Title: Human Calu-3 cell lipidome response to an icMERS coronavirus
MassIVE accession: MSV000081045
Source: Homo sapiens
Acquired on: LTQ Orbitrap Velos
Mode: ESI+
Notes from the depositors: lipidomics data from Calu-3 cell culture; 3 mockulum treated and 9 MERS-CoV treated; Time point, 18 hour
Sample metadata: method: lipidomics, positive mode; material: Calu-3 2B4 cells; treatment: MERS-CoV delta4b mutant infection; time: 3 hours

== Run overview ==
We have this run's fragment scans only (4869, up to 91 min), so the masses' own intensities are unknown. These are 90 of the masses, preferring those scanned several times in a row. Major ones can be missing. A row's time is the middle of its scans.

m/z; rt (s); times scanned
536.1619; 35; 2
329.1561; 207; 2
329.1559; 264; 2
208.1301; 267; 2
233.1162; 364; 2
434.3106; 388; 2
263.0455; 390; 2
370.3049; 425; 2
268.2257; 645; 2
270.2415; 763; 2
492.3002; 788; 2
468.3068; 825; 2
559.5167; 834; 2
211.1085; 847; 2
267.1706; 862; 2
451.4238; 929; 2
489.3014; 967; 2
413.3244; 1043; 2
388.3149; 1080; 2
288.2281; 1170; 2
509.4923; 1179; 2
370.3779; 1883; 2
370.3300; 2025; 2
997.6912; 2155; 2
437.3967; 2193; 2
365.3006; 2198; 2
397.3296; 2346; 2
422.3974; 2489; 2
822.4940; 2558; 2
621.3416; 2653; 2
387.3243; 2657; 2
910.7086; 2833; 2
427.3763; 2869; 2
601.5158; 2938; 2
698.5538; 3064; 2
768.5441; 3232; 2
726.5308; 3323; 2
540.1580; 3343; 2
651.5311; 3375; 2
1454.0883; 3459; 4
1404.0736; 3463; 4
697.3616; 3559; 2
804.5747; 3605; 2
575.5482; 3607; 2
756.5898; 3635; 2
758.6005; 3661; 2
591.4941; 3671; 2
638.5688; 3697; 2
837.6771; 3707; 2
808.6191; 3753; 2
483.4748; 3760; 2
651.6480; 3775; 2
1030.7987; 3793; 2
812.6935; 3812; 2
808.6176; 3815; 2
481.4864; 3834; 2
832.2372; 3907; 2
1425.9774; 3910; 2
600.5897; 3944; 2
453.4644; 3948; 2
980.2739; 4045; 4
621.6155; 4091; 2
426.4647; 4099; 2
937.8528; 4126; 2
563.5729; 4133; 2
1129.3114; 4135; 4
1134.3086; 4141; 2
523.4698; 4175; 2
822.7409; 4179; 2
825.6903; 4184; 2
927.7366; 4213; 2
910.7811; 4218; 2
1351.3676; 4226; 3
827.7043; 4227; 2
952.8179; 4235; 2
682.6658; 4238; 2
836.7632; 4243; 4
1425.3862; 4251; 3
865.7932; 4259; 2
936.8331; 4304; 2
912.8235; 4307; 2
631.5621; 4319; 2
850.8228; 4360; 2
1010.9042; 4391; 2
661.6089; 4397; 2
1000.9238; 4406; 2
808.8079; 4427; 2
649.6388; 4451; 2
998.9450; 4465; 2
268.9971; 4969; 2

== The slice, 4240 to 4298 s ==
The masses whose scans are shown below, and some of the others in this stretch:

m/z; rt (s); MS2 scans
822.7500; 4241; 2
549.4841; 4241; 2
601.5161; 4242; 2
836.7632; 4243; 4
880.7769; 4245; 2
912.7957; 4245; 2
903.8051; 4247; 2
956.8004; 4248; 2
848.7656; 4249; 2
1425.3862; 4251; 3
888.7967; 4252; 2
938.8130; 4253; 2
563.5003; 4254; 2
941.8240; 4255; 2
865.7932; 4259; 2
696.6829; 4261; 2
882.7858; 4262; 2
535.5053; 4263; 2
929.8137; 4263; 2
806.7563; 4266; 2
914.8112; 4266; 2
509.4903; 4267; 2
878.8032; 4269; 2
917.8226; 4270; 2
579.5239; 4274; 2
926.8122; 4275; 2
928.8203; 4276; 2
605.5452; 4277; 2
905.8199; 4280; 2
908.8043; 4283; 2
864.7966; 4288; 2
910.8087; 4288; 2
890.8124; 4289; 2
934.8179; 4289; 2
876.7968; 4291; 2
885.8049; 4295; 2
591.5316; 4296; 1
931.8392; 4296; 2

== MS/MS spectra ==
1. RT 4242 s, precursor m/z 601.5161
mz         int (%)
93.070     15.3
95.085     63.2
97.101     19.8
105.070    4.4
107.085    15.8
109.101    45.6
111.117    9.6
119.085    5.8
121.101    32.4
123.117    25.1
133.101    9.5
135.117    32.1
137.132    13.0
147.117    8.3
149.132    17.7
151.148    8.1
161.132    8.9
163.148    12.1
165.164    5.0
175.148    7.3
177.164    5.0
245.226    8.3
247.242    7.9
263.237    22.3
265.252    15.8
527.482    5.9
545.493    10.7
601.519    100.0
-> Ion formula probably C39H69O4+. Estimated probability 0.85.
Fragment ions:
  m/z 601.519 C39H69O4+ (precursor)
  m/z 545.493 C36H65O3+ (C3H4O lost)
  m/z 527.482 C36H63O2+ (C3H6O2 lost)
  m/z 265.252 C18H33O+
  m/z 263.237 C18H31O+
  m/z 247.242 C18H31+
  m/z 245.226 C18H29+
  m/z 177.164 C13H21+
  m/z 175.148 C13H19+
  m/z 165.164 C12H21+
  m/z 163.148 C12H19+
  m/z 161.132 C12H17+
  m/z 151.148 C11H19+
  m/z 149.132 C11H17+
  m/z 147.117 C11H15+
  m/z 137.132 C10H17+
  m/z 135.117 C10H15+
  m/z 133.101 C10H13+
  m/z 123.117 C9H15+
  m/z 121.101 C9H13+
  m/z 119.085 C9H11+
  m/z 111.117 C8H15+
  m/z 109.101 C8H13+
  m/z 107.085 C8H11+
  m/z 105.070 C8H9+
  m/z 97.101 C7H13+
  m/z 95.085 C7H11+
  m/z 93.070 C7H9+

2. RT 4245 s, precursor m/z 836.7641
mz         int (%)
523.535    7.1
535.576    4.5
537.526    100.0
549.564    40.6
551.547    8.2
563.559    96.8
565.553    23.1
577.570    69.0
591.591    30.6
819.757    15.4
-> Ion formula probably C52H102NO6+. A better scan would help confirm this.

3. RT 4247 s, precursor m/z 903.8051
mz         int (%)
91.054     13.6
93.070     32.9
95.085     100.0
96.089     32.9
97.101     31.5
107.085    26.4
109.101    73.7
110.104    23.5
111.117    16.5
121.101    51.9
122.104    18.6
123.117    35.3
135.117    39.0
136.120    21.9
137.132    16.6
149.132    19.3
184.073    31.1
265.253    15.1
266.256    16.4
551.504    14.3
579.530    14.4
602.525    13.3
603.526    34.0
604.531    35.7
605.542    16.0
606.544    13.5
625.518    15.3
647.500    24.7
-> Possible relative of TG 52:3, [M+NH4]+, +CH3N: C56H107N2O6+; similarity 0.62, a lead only. Small ions: 149.132 C11H17+, 137.132 C10H17+, 135.117 C10H15+, 123.117 C9H15+, 121.101 C9H13+, 111.117 C8H15+, 109.101 C8H13+, 107.085 C8H11+, 97.101 C7H13+, 95.085 C7H11+, 93.070 C7H9+, 91.054 C7H7+.

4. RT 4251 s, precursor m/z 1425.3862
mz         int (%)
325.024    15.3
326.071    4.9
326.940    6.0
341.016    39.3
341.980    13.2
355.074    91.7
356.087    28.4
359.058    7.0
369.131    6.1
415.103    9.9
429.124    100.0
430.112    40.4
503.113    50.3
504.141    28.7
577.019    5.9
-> Reads as siloxane background ion. A better scan would help confirm this. Estimated probability 0.93.

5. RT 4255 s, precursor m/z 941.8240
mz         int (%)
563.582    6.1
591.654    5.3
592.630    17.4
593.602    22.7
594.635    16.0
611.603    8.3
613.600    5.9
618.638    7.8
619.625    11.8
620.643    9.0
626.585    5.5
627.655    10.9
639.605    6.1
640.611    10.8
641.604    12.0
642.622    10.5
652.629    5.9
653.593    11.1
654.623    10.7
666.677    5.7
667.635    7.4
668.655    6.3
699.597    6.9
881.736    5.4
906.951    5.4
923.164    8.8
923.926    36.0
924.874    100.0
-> Ion formula probably C59H109N2O6+. This ion alone may not settle the call.

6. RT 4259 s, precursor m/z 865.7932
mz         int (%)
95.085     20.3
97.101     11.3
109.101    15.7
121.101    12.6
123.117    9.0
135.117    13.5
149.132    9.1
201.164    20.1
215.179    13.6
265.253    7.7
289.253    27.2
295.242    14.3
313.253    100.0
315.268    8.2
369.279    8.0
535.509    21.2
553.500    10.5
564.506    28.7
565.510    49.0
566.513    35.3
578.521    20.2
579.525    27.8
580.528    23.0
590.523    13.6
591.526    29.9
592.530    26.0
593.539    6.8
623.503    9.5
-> Ion formula probably C53H105N2O6+. This ion alone may not settle the call. Estimated probability 0.78.
Fragment ions:
  m/z 592.530 C37H70NO4+
  m/z 580.528 C36H70NO4+
  m/z 566.513 C35H68NO4+
  m/z 535.509 C35H67O3+
  m/z 369.279 C25H37O2+
  m/z 315.268 C22H35O+
  m/z 313.253 C22H33O+
  m/z 295.242 C22H31+
  m/z 289.253 C20H33O+
  m/z 265.253 C18H33O+
  m/z 215.179 C16H23+
  m/z 201.164 C15H21+
  m/z 149.132 C11H17+
  m/z 135.117 C10H15+
  m/z 123.117 C9H15+
  m/z 121.101 C9H13+
  m/z 109.101 C8H13+
  m/z 97.101 C7H13+
  m/z 95.085 C7H11+

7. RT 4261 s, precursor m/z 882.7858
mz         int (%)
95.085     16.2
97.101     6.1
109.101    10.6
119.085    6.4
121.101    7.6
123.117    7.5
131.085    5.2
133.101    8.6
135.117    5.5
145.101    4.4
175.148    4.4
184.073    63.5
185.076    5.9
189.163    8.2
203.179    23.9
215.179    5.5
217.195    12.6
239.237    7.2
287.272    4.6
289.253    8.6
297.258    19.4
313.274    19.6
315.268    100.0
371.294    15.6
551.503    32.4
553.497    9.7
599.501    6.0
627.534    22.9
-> Small ions: 135.117 C10H15+, 133.101 C10H13+, 131.085 C10H11+, 123.117 C9H15+, 121.101 C9H13+, 119.085 C9H11+, 109.101 C8H13+, 97.101 C7H13+, 95.085 C7H11+.

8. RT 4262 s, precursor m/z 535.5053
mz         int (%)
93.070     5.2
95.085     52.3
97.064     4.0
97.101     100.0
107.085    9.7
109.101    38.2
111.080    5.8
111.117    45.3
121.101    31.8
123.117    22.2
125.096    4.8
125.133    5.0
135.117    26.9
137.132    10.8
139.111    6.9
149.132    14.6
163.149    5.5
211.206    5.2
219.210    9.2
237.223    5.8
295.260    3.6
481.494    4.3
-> Ion formula probably C35H67O3+. Estimated probability 0.58.
Fragment ions:
  m/z 219.210 C16H27+
  m/z 211.206 C14H27O+
  m/z 163.149 C12H19+
  m/z 149.132 C11H17+
  m/z 139.111 C9H15O+
  m/z 137.132 C10H17+
  m/z 135.117 C10H15+
  m/z 125.133 C9H17+
  m/z 125.096 C8H13O+
  m/z 123.117 C9H15+
  m/z 121.101 C9H13+
  m/z 111.117 C8H15+
  m/z 111.080 C7H11O+
  m/z 109.101 C8H13+
  m/z 107.085 C8H11+
  m/z 97.101 C7H13+
  m/z 95.085 C7H11+
  m/z 93.070 C7H9+

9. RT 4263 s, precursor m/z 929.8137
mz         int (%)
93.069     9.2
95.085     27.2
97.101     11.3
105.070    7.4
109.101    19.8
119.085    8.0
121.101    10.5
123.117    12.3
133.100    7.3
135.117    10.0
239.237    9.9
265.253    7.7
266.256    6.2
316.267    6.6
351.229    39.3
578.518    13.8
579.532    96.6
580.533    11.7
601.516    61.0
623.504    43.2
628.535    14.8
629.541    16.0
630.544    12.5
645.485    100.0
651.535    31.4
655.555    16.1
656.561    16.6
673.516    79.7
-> Small ions: 135.117 C10H15+, 133.100 C10H13+, 123.117 C9H15+, 121.101 C9H13+, 119.085 C9H11+, 109.101 C8H13+, 105.070 C8H9+, 97.101 C7H13+, 95.085 C7H11+, 93.069 C7H9+.

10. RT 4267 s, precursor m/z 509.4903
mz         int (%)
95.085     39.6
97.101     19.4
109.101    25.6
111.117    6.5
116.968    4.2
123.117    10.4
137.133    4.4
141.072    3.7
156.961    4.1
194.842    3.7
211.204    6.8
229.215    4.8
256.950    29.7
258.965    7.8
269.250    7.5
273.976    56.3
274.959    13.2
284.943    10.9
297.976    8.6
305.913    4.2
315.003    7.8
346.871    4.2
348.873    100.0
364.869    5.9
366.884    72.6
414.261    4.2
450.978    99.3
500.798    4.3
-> Small ions: 123.117 C9H15+, 111.117 C8H15+, 109.101 C8H13+, 97.101 C7H13+, 95.085 C7H11+.

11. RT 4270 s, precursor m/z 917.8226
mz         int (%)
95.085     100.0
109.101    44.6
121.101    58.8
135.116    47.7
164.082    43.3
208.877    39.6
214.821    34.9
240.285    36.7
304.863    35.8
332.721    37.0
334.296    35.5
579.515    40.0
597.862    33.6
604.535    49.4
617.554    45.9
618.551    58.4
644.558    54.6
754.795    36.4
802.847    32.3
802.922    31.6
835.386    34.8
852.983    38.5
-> Ion formula probably C57H109N2O6+. A better scan would help confirm this.

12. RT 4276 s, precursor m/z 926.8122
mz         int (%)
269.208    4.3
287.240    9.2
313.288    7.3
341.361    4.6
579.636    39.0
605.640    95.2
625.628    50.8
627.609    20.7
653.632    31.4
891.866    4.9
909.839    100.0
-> Ion formula probably C59H108NO6+.

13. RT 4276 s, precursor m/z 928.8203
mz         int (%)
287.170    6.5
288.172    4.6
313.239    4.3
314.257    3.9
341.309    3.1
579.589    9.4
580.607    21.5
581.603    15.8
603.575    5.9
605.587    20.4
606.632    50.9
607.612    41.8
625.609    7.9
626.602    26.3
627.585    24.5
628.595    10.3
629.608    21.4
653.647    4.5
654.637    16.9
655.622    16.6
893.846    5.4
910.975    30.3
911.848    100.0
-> Ion formula probably C59H108NO6+. The selected precursor is its M+2 isotope peak.

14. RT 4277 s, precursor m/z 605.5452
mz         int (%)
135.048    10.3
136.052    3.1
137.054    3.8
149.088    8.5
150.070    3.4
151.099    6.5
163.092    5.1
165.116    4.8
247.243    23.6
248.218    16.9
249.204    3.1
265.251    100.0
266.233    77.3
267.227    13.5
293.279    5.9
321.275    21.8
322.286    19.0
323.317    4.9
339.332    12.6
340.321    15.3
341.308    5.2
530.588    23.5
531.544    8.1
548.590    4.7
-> The ion is C39H73O4+. A better scan would help confirm this.

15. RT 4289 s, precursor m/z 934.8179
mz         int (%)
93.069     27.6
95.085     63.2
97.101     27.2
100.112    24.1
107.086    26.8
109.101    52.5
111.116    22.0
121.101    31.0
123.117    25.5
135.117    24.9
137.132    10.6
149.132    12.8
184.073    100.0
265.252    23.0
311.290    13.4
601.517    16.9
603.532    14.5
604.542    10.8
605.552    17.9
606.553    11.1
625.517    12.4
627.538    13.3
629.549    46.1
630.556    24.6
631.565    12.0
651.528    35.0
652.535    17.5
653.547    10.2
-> Small ions: 149.132 C11H17+, 137.132 C10H17+, 135.117 C10H15+, 123.117 C9H15+, 121.101 C9H13+, 111.116 C8H15+, 109.101 C8H13+, 107.086 C8H11+, 100.112 C6H14N+, 97.101 C7H13+, 95.085 C7H11+, 93.069 C7H9+.

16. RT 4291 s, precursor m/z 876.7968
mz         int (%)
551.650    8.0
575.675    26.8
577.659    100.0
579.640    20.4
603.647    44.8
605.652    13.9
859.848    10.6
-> The ion is C55H106NO6+. A better scan would help confirm this.

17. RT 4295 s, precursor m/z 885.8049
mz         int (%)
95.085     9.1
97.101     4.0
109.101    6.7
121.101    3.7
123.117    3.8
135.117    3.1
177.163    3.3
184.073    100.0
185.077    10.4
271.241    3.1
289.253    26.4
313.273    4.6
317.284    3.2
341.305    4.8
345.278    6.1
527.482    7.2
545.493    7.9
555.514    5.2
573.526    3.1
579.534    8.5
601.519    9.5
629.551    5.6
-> Small ions: 109.101 C8H13+, 95.085 C7H11+.

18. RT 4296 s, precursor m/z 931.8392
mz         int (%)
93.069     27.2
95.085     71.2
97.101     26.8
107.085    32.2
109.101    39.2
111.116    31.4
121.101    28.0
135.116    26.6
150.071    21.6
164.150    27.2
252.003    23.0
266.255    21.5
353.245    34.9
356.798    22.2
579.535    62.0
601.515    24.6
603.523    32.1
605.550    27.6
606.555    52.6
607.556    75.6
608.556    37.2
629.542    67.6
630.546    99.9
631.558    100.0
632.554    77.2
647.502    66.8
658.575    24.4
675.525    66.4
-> Small ions: 135.116 C10H15+, 121.101 C9H13+, 111.116 C8H15+, 109.101 C8H13+, 97.101 C7H13+, 95.085 C7H11+, 93.069 C7H9+.

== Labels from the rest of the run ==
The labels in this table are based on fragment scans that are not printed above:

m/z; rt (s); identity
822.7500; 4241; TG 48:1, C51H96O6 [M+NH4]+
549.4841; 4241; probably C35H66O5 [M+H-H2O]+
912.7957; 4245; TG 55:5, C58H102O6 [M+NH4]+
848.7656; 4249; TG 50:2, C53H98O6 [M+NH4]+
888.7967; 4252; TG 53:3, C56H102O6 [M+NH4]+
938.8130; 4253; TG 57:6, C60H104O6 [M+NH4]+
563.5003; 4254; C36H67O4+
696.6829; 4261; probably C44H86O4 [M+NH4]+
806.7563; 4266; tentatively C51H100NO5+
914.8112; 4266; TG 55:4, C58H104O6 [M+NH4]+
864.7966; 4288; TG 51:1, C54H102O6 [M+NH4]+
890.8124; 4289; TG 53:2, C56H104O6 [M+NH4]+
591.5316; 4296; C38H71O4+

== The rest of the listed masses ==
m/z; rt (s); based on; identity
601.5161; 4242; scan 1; tentatively C39H69O4+
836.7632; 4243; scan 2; tentatively C52H102NO6+
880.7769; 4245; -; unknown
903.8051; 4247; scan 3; unknown
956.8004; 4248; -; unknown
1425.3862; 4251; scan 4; probably a siloxane background ion
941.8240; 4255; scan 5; tentatively C59H109N2O6+
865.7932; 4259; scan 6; tentatively C53H105N2O6+
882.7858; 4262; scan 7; unknown
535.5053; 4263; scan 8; tentatively C35H67O3+
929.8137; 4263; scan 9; unknown
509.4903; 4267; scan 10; unknown
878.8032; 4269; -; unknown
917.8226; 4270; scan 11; tentatively C57H109N2O6+
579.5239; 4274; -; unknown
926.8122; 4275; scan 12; tentatively C59H108NO6+
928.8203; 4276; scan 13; perhaps an isotope peak of C59H108NO6+
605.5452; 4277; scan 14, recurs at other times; probably C39H73O4+ (perhaps background, or a peak's tail)
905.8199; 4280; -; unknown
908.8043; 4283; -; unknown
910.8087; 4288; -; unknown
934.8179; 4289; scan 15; unknown
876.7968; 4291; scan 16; probably C55H106NO6+
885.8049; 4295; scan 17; unknown
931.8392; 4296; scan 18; unknown